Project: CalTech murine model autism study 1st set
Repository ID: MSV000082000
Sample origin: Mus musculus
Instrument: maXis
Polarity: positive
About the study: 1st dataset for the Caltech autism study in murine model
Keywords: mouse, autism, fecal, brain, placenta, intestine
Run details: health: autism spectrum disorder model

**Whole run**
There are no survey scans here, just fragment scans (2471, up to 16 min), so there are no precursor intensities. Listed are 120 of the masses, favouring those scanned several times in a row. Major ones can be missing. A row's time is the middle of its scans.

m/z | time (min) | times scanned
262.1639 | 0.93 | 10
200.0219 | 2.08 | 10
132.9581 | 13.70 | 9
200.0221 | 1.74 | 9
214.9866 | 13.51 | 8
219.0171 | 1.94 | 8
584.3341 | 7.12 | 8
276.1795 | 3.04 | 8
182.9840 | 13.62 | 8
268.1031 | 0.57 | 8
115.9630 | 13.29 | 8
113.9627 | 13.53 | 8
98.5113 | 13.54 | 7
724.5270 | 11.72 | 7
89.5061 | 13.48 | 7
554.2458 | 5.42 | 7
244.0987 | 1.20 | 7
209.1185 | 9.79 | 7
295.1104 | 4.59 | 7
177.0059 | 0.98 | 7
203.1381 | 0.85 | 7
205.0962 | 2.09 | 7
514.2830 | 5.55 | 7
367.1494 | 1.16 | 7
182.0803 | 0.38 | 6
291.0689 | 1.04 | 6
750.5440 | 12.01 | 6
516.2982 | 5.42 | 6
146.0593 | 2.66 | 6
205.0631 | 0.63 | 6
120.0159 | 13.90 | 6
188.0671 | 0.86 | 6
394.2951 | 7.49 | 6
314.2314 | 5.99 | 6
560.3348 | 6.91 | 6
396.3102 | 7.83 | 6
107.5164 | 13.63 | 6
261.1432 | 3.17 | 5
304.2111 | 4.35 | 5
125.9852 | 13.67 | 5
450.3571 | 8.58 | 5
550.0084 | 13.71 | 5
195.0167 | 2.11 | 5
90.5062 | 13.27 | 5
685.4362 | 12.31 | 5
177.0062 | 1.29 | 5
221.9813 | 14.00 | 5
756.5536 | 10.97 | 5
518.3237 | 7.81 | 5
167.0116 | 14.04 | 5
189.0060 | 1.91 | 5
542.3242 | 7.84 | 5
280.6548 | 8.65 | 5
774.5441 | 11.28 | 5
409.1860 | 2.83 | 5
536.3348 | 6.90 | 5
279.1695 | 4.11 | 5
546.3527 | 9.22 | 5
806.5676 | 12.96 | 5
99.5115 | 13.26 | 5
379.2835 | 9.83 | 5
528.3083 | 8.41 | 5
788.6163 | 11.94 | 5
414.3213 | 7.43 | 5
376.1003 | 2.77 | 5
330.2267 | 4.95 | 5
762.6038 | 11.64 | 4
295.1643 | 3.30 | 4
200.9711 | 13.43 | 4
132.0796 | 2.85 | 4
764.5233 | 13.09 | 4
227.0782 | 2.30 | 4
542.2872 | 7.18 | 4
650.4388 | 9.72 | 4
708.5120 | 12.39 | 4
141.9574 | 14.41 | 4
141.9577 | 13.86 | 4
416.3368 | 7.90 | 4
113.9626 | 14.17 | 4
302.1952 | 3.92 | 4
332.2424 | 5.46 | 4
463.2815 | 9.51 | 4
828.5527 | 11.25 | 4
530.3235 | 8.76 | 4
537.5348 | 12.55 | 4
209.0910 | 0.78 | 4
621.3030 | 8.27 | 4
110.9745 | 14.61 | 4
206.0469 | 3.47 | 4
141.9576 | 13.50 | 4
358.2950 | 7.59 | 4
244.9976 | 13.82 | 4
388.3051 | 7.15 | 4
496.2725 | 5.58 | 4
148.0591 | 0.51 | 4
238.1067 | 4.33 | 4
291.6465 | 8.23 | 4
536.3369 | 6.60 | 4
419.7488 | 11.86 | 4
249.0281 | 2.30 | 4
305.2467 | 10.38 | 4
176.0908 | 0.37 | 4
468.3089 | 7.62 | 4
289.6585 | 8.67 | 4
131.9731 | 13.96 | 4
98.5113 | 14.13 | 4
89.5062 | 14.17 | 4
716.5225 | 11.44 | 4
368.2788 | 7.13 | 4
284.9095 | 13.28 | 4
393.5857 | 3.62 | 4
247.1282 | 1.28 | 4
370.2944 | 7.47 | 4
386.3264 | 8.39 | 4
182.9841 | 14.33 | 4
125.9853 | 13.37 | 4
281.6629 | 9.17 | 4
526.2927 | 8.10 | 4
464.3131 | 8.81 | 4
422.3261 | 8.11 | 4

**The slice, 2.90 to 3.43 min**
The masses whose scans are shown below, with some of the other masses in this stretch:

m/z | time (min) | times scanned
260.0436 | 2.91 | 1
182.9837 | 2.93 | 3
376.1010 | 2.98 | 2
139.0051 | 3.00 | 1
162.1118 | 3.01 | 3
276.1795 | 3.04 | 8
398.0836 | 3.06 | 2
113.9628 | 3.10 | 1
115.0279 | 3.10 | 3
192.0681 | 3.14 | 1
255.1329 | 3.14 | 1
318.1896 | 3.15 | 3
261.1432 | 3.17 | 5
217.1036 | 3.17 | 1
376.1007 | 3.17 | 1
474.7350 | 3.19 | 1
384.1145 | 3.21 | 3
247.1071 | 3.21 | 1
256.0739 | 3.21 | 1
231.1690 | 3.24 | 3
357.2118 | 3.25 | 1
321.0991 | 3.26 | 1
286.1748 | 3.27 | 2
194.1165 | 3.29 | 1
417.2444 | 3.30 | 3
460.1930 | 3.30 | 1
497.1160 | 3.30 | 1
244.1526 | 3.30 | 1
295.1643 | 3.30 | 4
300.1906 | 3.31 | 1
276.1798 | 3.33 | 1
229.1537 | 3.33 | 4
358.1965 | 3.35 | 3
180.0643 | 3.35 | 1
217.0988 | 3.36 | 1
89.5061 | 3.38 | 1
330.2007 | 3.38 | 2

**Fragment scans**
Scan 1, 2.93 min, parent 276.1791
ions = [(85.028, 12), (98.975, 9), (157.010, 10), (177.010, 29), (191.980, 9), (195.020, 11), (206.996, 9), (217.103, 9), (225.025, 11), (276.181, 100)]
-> acylcarnitine; CAR 6:0;O; C13H25NO5; [M+H]+.
Peak formulas, by exact mass:
  276.181 C13H26NO5+ precursor
  85.028 C4H5O2+

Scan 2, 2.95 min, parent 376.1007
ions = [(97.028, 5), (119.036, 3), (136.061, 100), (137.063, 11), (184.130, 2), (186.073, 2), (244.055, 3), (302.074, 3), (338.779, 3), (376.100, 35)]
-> Likely formula C12H18N5O7P ([M+H]+, ion C12H19N5O7P+). (p = 0.92).
Chance of each structure for C12H18N5O7P [M+H]+:
  26% CCOP(=O)(O)OCC1OC(n2cnc3c(N)ncnc32)C(O)C1O
  74% something else
Peak formulas, by exact mass:
  376.100 C12H19N5O7P+ precursor
  136.061 C5H6N5+
  97.028 C5H5O2+

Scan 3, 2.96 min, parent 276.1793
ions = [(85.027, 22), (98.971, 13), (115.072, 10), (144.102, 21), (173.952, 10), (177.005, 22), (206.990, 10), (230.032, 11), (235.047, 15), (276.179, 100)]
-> [M+H]+ of CAR 6:0;O, C13H25NO5 (rule-based lipid annotation).
Peak formulas, by exact mass:
  276.179 C13H26NO5+ precursor
  85.027 C4H5O2+

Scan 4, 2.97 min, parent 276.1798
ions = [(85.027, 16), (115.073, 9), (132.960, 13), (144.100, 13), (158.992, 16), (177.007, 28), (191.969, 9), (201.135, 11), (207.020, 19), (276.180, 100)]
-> CAR 6:0;O, C13H25NO5, [M+H]+; acylcarnitine by its class-specific fragments.
Peak formulas, by exact mass:
  276.180 C13H26NO5+ precursor
  144.100 C7H14NO2+
  115.073 C6H11O2+
  85.027 C4H5O2+

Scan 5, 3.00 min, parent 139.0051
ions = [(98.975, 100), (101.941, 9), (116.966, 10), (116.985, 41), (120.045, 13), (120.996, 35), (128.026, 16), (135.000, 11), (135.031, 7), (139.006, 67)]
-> Best ion formula, uncertain: C3H7O4S+. (p = 0.64).
Peak formulas, by exact mass:
  139.006 C3H7O4S+ precursor
  120.996 C3H5O3S+
  98.975 H3O4S+

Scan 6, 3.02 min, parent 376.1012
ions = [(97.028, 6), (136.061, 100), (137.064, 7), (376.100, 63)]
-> Likely formula C12H18N5O7P ([M+H]+, ion C12H19N5O7P+). (p = 0.97).
Chance of each structure for C12H18N5O7P [M+H]+:
  26% CCOP(=O)(O)OCC1OC(n2cnc3c(N)ncnc32)C(O)C1O
  74% something else
Peak formulas, by exact mass:
  376.100 C12H19N5O7P+ precursor
  136.061 C5H6N5+
  97.028 C5H5O2+

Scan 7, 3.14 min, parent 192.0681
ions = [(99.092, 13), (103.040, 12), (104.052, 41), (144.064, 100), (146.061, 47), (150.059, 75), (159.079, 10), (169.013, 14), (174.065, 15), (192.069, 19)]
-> Best ion formula, uncertain: C7H14NO3S+. This spectrum alone may not be enough to confirm it.

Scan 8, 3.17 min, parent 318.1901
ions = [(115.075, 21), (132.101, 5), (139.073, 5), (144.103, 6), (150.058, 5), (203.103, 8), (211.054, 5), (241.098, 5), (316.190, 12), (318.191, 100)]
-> Best ion formula, uncertain: C15H28NO6+. This spectrum alone may not be enough to confirm it.

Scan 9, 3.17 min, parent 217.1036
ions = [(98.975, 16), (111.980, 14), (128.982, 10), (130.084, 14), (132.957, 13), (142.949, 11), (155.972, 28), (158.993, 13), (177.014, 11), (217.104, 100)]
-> Formula: undetermined. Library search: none.

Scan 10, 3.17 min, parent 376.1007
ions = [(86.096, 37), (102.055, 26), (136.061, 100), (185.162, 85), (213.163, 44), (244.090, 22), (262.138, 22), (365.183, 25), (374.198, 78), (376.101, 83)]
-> Composition C12H19N5O7P+; not identified further. This scan alone may not settle the call.

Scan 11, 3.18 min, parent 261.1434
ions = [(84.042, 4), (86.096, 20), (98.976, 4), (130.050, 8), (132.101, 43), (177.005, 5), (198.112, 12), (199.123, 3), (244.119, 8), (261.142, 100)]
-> [M+H]+ of C11H20N2O5; a weak lead is gamma-Glutamylleucine, CC(C)CC(NC(=O)CCC(N)C(=O)O)C(=O)O or something close to it. (p = 0.54). Class: Carboxylic acids and derivatives. This scan alone may not settle the call.
Chance of each structure for C11H20N2O5 [M+H]+:
  29% gamma-Glutamylleucine, CC(C)CC(NC(=O)CCC(N)C(=O)O)C(=O)O
  19% gamma-Glu-Ile, CCC(C)C(NC(=O)CCC(N)C(=O)O)C(=O)O
  7% 2-[[(4S)-4-amino-4-carboxybutanoyl]amino]hexanoic acid, CCCCC(NC(=O)CCC(N)C(=O)O)C(=O)O
  45% something else
Peak formulas, by exact mass:
  261.142 C11H21N2O5+ precursor
  198.112 C10H16NO3+
  132.101 C6H14NO2+
  130.050 C5H8NO3+
  86.096 C5H12N+

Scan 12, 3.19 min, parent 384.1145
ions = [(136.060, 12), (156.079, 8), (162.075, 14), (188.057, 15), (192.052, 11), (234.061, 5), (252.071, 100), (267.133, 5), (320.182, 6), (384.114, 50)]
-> C14H17N5O8, [M+H]+: S-N6-succinyladenosine or an isomer (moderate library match). O=C(O)C(CC(=O)O)Nc1ncnc2c1ncn2C1OC(CO)C(O)C1O.
Peak formulas, by exact mass:
  384.114 C14H18N5O8+ precursor
  252.071 C9H10N5O4+
  234.061 C9H8N5O3+
  192.052 C9H8N2O3+•
  162.075 C6H12NO4+

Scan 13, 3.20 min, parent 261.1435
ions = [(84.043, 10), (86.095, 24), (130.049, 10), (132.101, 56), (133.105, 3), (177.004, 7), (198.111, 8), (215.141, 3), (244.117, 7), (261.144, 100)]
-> Likely formula C11H20N2O5 ([M+H]+, ion C11H21N2O5+). (p = 0.96).
Peak formulas, by exact mass:
  261.144 C11H21N2O5+ precursor
  244.117 C11H18NO5+
  198.111 C10H16NO3+
  132.101 C6H14NO2+
  130.049 C5H8NO3+
  86.095 C5H12N+
  84.043 C4H6NO+

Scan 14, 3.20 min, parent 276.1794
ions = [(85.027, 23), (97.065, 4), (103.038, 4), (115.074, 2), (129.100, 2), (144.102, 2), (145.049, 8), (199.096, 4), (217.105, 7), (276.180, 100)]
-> Lipid: CAR 6:0;O (C13H25NO5, [M+H]+).
Peak formulas, by exact mass:
  276.180 C13H26NO5+ precursor
  217.105 C10H17O5+
  199.096 C10H15O4+
  145.049 C6H9O4+
  144.102 C7H14NO2+
  115.074 C6H11O2+
  103.038 C4H7O3+
  97.065 C6H9O+
  85.027 C4H5O2+

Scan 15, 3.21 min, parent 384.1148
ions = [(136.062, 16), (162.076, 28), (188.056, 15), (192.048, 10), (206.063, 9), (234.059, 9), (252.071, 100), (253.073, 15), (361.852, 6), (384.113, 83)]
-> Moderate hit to S-N6-succinyladenosine, C(C(=O)O)C(Nc1ncnc2c1ncn2C1OC(CO)C(O)C1O)C(=O)O; C14H17N5O8 as [M+H]+. The formula is firmer than the structure.
Peak formulas, by exact mass:
  384.113 C14H18N5O8+ precursor
  252.071 C9H10N5O4+
  192.048 C6H10NO6+
  188.056 C8H6N5O+
  136.062 C5H6N5+

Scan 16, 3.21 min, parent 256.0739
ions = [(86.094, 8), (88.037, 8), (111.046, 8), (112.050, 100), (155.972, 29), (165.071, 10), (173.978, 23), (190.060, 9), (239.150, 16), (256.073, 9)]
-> Formula: undetermined. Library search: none.

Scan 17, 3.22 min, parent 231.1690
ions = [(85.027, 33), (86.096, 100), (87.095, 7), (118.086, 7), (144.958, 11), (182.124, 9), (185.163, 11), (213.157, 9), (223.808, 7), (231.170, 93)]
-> Likely formula C11H22N2O3 ([M+H]+, ion C11H23N2O3+). (p = 0.84).
Chance of each structure for C11H22N2O3 [M+H]+:
  10% H-Ile-Val-OH, CCC(C)C(N)C(=O)NC(C(=O)O)C(C)C
  90% something else
Peak formulas, by exact mass:
  231.170 C11H23N2O3+ precursor
  213.157 C11H21N2O2+
  185.163 C10H21N2O+
  118.086 C5H12NO2+
  86.096 C5H12N+
  85.027 C4H5O2+

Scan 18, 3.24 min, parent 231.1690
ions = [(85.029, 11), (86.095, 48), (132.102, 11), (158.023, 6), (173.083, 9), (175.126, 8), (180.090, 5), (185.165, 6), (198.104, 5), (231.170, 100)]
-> Likely formula C11H22N2O3 ([M+H]+, ion C11H23N2O3+). (p = 0.86).
Peak formulas, by exact mass:
  231.170 C11H23N2O3+ precursor
  132.102 C6H14NO2+
  86.095 C5H12N+
  85.029 C4H5O2+

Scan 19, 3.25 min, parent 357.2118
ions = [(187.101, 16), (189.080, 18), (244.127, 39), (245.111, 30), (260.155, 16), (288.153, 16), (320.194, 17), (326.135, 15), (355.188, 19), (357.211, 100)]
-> Best ion formula, uncertain: C16H29N4O5+. This spectrum alone may not be enough to confirm it.

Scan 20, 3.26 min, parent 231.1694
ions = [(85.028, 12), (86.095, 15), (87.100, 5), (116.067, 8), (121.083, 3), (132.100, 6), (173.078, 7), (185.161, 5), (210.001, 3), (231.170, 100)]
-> Likely formula C11H22N2O3 ([M+H]+, ion C11H23N2O3+).

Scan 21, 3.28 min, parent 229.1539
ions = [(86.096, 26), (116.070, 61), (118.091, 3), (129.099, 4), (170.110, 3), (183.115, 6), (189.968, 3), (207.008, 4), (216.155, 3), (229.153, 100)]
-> Likely formula C11H20N2O3 ([M+H]+, ion C11H21N2O3+). (p = 0.91).
Chance of each structure for C11H20N2O3 [M+H]+:
  14% H-Ile-Pro-OH, CCC(C)C(N)C(=O)N1CCCC1C(=O)O
  6% Leucylproline, CC(C)CC(N)C(=O)N1CCCC1C(=O)O
  80% something else
Peak formulas, by exact mass:
  229.153 C11H21N2O3+ precursor
  116.070 C5H10NO2+
  86.096 C5H12N+

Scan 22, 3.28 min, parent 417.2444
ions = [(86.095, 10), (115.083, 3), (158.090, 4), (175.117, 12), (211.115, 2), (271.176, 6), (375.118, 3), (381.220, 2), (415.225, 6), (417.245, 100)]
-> Best ion formula, uncertain: C17H33N6O6+. (p = 0.59).
Chance of each structure for C17H32N6O6 [M+H]+:
  19% CC(C)CC(NC(=O)CCC(N)C(=O)O)C(=O)NC(CCCN=C(N)N)C(=O)O
  7% glutamylisoleucylarginine, CCC(C)C(NC(=O)C(N)CCC(=O)O)C(=O)NC(CCCN=C(N)N)C(=O)O
  6% leucylglutamylarginine, CC(C)CC(N)C(=O)NC(CCC(=O)O)C(=O)NC(CCCN=C(N)N)C(=O)O
  4% glutamylleucylarginine, CC(C)CC(NC(=O)C(N)CCC(=O)O)C(=O)NC(CCCN=C(N)N)C(=O)O
  64% something else
Peak formulas, by exact mass:
  417.245 C17H33N6O6+ precursor
  381.220 C17H29N6O4+
  211.115 C8H19O6+
  175.117 C6H15N4O2+
  86.095 C5H12N+

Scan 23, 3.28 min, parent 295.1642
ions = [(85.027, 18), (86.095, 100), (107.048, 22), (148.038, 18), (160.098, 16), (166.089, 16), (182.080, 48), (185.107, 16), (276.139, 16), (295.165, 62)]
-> Best ion formula, uncertain: C15H23N2O4+. This scan alone may not settle the call.

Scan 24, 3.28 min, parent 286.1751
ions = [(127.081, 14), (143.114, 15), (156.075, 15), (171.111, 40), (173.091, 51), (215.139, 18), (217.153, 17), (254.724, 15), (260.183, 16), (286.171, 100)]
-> Formula candidates: C13H24N3O4+, score 0.22. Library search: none.

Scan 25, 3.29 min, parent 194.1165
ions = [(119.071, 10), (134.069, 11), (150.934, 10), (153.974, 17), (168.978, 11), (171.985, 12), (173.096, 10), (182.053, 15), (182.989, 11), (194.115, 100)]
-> Best ion formula, uncertain: C11H16NO2+.

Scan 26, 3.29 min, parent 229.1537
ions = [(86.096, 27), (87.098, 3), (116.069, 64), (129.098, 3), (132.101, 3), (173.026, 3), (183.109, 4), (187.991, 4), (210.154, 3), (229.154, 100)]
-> Likely formula C11H20N2O3 ([M+H]+, ion C11H21N2O3+). (p = 0.91).
Chance of each structure for C11H20N2O3 [M+H]+:
  15% H-Ile-Pro-OH, CCC(C)C(N)C(=O)N1CCCC1C(=O)O
  8% Leucylproline, CC(C)CC(N)C(=O)N1CCCC1C(=O)O
  77% something else
Peak formulas, by exact mass:
  229.154 C11H21N2O3+ precursor
  132.101 C6H14NO2+
  116.069 C5H10NO2+
  86.096 C5H12N+

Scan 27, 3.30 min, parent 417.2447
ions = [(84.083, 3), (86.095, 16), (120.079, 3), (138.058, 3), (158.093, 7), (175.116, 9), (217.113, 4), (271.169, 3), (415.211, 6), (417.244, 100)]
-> Best ion formula, uncertain: C17H33N6O6+.

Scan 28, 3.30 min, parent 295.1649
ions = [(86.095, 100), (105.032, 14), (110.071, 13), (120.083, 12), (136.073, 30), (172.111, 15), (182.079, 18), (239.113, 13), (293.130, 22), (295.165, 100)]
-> [M+H]+ of C15H22N2O4; a weak lead is Ile-Tyr, CCC(C)C(N)C(=O)NC(Cc1ccc(O)cc1)C(=O)O or something close to it. (p = 0.58). Class: Carboxylic acids and derivatives.
Chance of each structure for C15H22N2O4 [M+H]+:
  14% H-Leu-Tyr-OH, CC(C)CC(N)C(=O)NC(Cc1ccc(O)cc1)C(=O)O
  14% Ile-Tyr, CCC(C)C(N)C(=O)NC(Cc1ccc(O)cc1)C(=O)O
  72% something else
Peak formulas, by exact mass:
  295.165 C15H23N2O4+ precursor
  239.113 C12H17NO4+•
  182.079 C9H12NO3+
  172.111 C12H14N+
  105.032 C7H5O+
  86.095 C5H12N+

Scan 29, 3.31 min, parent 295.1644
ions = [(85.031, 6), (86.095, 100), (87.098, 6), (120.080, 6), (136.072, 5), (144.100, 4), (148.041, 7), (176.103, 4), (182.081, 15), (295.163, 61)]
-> Likely formula C15H22N2O4 ([M+H]+, ion C15H23N2O4+). (p = 0.98).
Chance of each structure for C15H22N2O4 [M+H]+:
  32% H-Leu-Tyr-OH, CC(C)CC(N)C(=O)NC(Cc1ccc(O)cc1)C(=O)O
  12% Ile-Tyr, CCC(C)C(N)C(=O)NC(Cc1ccc(O)cc1)C(=O)O
  56% something else
Peak formulas, by exact mass:
  295.163 C15H23N2O4+ precursor
  182.081 C9H12NO3+
  144.100 C7H14NO2+
  120.080 C8H10N+
  86.095 C5H12N+

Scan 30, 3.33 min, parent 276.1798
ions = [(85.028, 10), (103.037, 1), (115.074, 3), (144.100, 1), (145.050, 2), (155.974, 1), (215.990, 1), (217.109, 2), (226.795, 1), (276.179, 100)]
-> Lipid: CAR 6:0;O (C13H25NO5, [M+H]+).
Peak formulas, by exact mass:
  276.179 C13H26NO5+ precursor
  144.100 C7H14NO2+
  115.074 C6H11O2+
  85.028 C4H5O2+

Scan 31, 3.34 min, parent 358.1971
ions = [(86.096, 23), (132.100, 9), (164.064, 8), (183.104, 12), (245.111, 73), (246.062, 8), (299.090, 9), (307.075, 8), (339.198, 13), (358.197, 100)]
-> Best ion formula, uncertain: C16H28N3O6+. This scan alone may not settle the call. (p = 0.87).
Chance of each structure for C16H27N3O6 [M+H]+:
  12% Ile-Pro-Glu, CCC(C)C(N)C(=O)N1CCCC1C(=O)NC(CCC(=O)O)C(=O)O
  12% Leu-Pro-Glu, CC(C)CC(N)C(=O)N1CCCC1C(=O)NC(CCC(=O)O)C(=O)O
  4% Ile-Glu-Pro, CCC(C)C(N)C(=O)NC(CCC(=O)O)C(=O)N1CCCC1C(=O)O
  72% something else
Peak formulas, by exact mass:
  358.197 C16H28N3O6+ precursor
  245.111 C10H17N2O5+
  183.104 C13H13N+•
  132.100 C6H14NO2+
  86.096 C5H12N+

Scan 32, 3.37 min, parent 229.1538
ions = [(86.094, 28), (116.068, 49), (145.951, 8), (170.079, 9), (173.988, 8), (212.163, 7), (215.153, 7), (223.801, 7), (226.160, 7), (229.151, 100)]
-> Likely formula C11H20N2O3 ([M+H]+, ion C11H21N2O3+).

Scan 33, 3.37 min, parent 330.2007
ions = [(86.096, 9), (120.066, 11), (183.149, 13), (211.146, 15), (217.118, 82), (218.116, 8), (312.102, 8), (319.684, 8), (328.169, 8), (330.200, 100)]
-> Likely formula C15H27N3O5 ([M+H]+, ion C15H28N3O5+). (p = 0.75).
Chance of each structure for C15H27N3O5 [M+H]+:
  31% Ile-Pro-Thr, CCC(C)C(N)C(=O)N1CCCC1C(=O)NC(C(=O)O)C(C)O
  14% Leu-Pro-Thr, CC(C)CC(N)C(=O)N1CCCC1C(=O)NC(C(=O)O)C(C)O
  4% CCC(C)C(N)C(=O)N1CCCC1C(=O)NC(CO)C(=O)OC (in silico)
  51% something else
Peak formulas, by exact mass:
  330.200 C15H28N3O5+ precursor
  218.116 C13H16NO2+
  217.118 C9H17N2O4+
  86.096 C5H12N+

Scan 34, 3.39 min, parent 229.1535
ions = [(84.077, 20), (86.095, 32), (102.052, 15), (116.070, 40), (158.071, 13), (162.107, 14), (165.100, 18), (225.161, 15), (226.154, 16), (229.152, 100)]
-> Best ion formula, uncertain: C11H21N2O3+. This scan alone may not settle the call.

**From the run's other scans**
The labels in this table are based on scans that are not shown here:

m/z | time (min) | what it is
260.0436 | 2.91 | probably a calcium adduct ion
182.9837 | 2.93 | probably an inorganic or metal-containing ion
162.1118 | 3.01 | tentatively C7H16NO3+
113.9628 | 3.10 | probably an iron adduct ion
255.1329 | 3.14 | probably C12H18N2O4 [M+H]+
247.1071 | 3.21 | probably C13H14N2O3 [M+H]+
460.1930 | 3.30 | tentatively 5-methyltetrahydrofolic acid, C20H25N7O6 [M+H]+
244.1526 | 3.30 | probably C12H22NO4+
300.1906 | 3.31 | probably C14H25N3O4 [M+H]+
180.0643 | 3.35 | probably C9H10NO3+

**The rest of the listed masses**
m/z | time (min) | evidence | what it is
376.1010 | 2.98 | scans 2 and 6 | probably C12H18N5O7P [M+H]+
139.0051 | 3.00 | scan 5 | tentatively C3H7O4S+
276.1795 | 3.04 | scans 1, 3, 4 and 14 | CAR 6:0;O, C13H25NO5 [M+H]+
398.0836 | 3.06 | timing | probably [M+Na]+ of the molecule that gives 376.1010 (C12H18N5O7P)
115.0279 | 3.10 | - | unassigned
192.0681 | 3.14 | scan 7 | tentatively C7H14NO3S+
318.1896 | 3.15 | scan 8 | tentatively C15H28NO6+
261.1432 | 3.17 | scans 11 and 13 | tentatively gamma-Glutamylleucine or an isomer, C11H20N2O5 [M+H]+
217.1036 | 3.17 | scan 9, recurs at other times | unassigned (perhaps background, or a peak's tail)
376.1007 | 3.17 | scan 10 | probably C12H19N5O7P+
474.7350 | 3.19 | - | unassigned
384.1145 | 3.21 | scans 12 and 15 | tentatively S-N6-succinyladenosine or an isomer, C14H17N5O8 [M+H]+
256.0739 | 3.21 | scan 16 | unassigned
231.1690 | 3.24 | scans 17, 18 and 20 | probably C11H22N2O3 [M+H]+
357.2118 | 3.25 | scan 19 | tentatively C16H29N4O5+
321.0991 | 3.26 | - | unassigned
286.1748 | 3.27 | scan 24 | unassigned
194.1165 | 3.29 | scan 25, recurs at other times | tentatively C11H16NO2+ (perhaps background, or a peak's tail)
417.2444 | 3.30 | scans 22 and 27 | tentatively C17H33N6O6+
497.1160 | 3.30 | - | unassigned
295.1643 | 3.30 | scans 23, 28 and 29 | tentatively Ile-Tyr or an isomer, C15H22N2O4 [M+H]+
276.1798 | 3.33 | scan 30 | CAR 6:0;O, C13H25NO5 [M+H]+
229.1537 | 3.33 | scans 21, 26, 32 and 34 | probably C11H20N2O3 [M+H]+
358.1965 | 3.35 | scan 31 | tentatively C16H28N3O6+
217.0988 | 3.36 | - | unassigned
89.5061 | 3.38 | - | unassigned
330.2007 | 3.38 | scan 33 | probably C15H27N3O5 [M+H]+

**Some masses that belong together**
- At 2.98 min, 2 masses probably come from one molecule, C12H18N5O7P: 376.1010 [M+H]+ and 398.0836 [M+Na]+.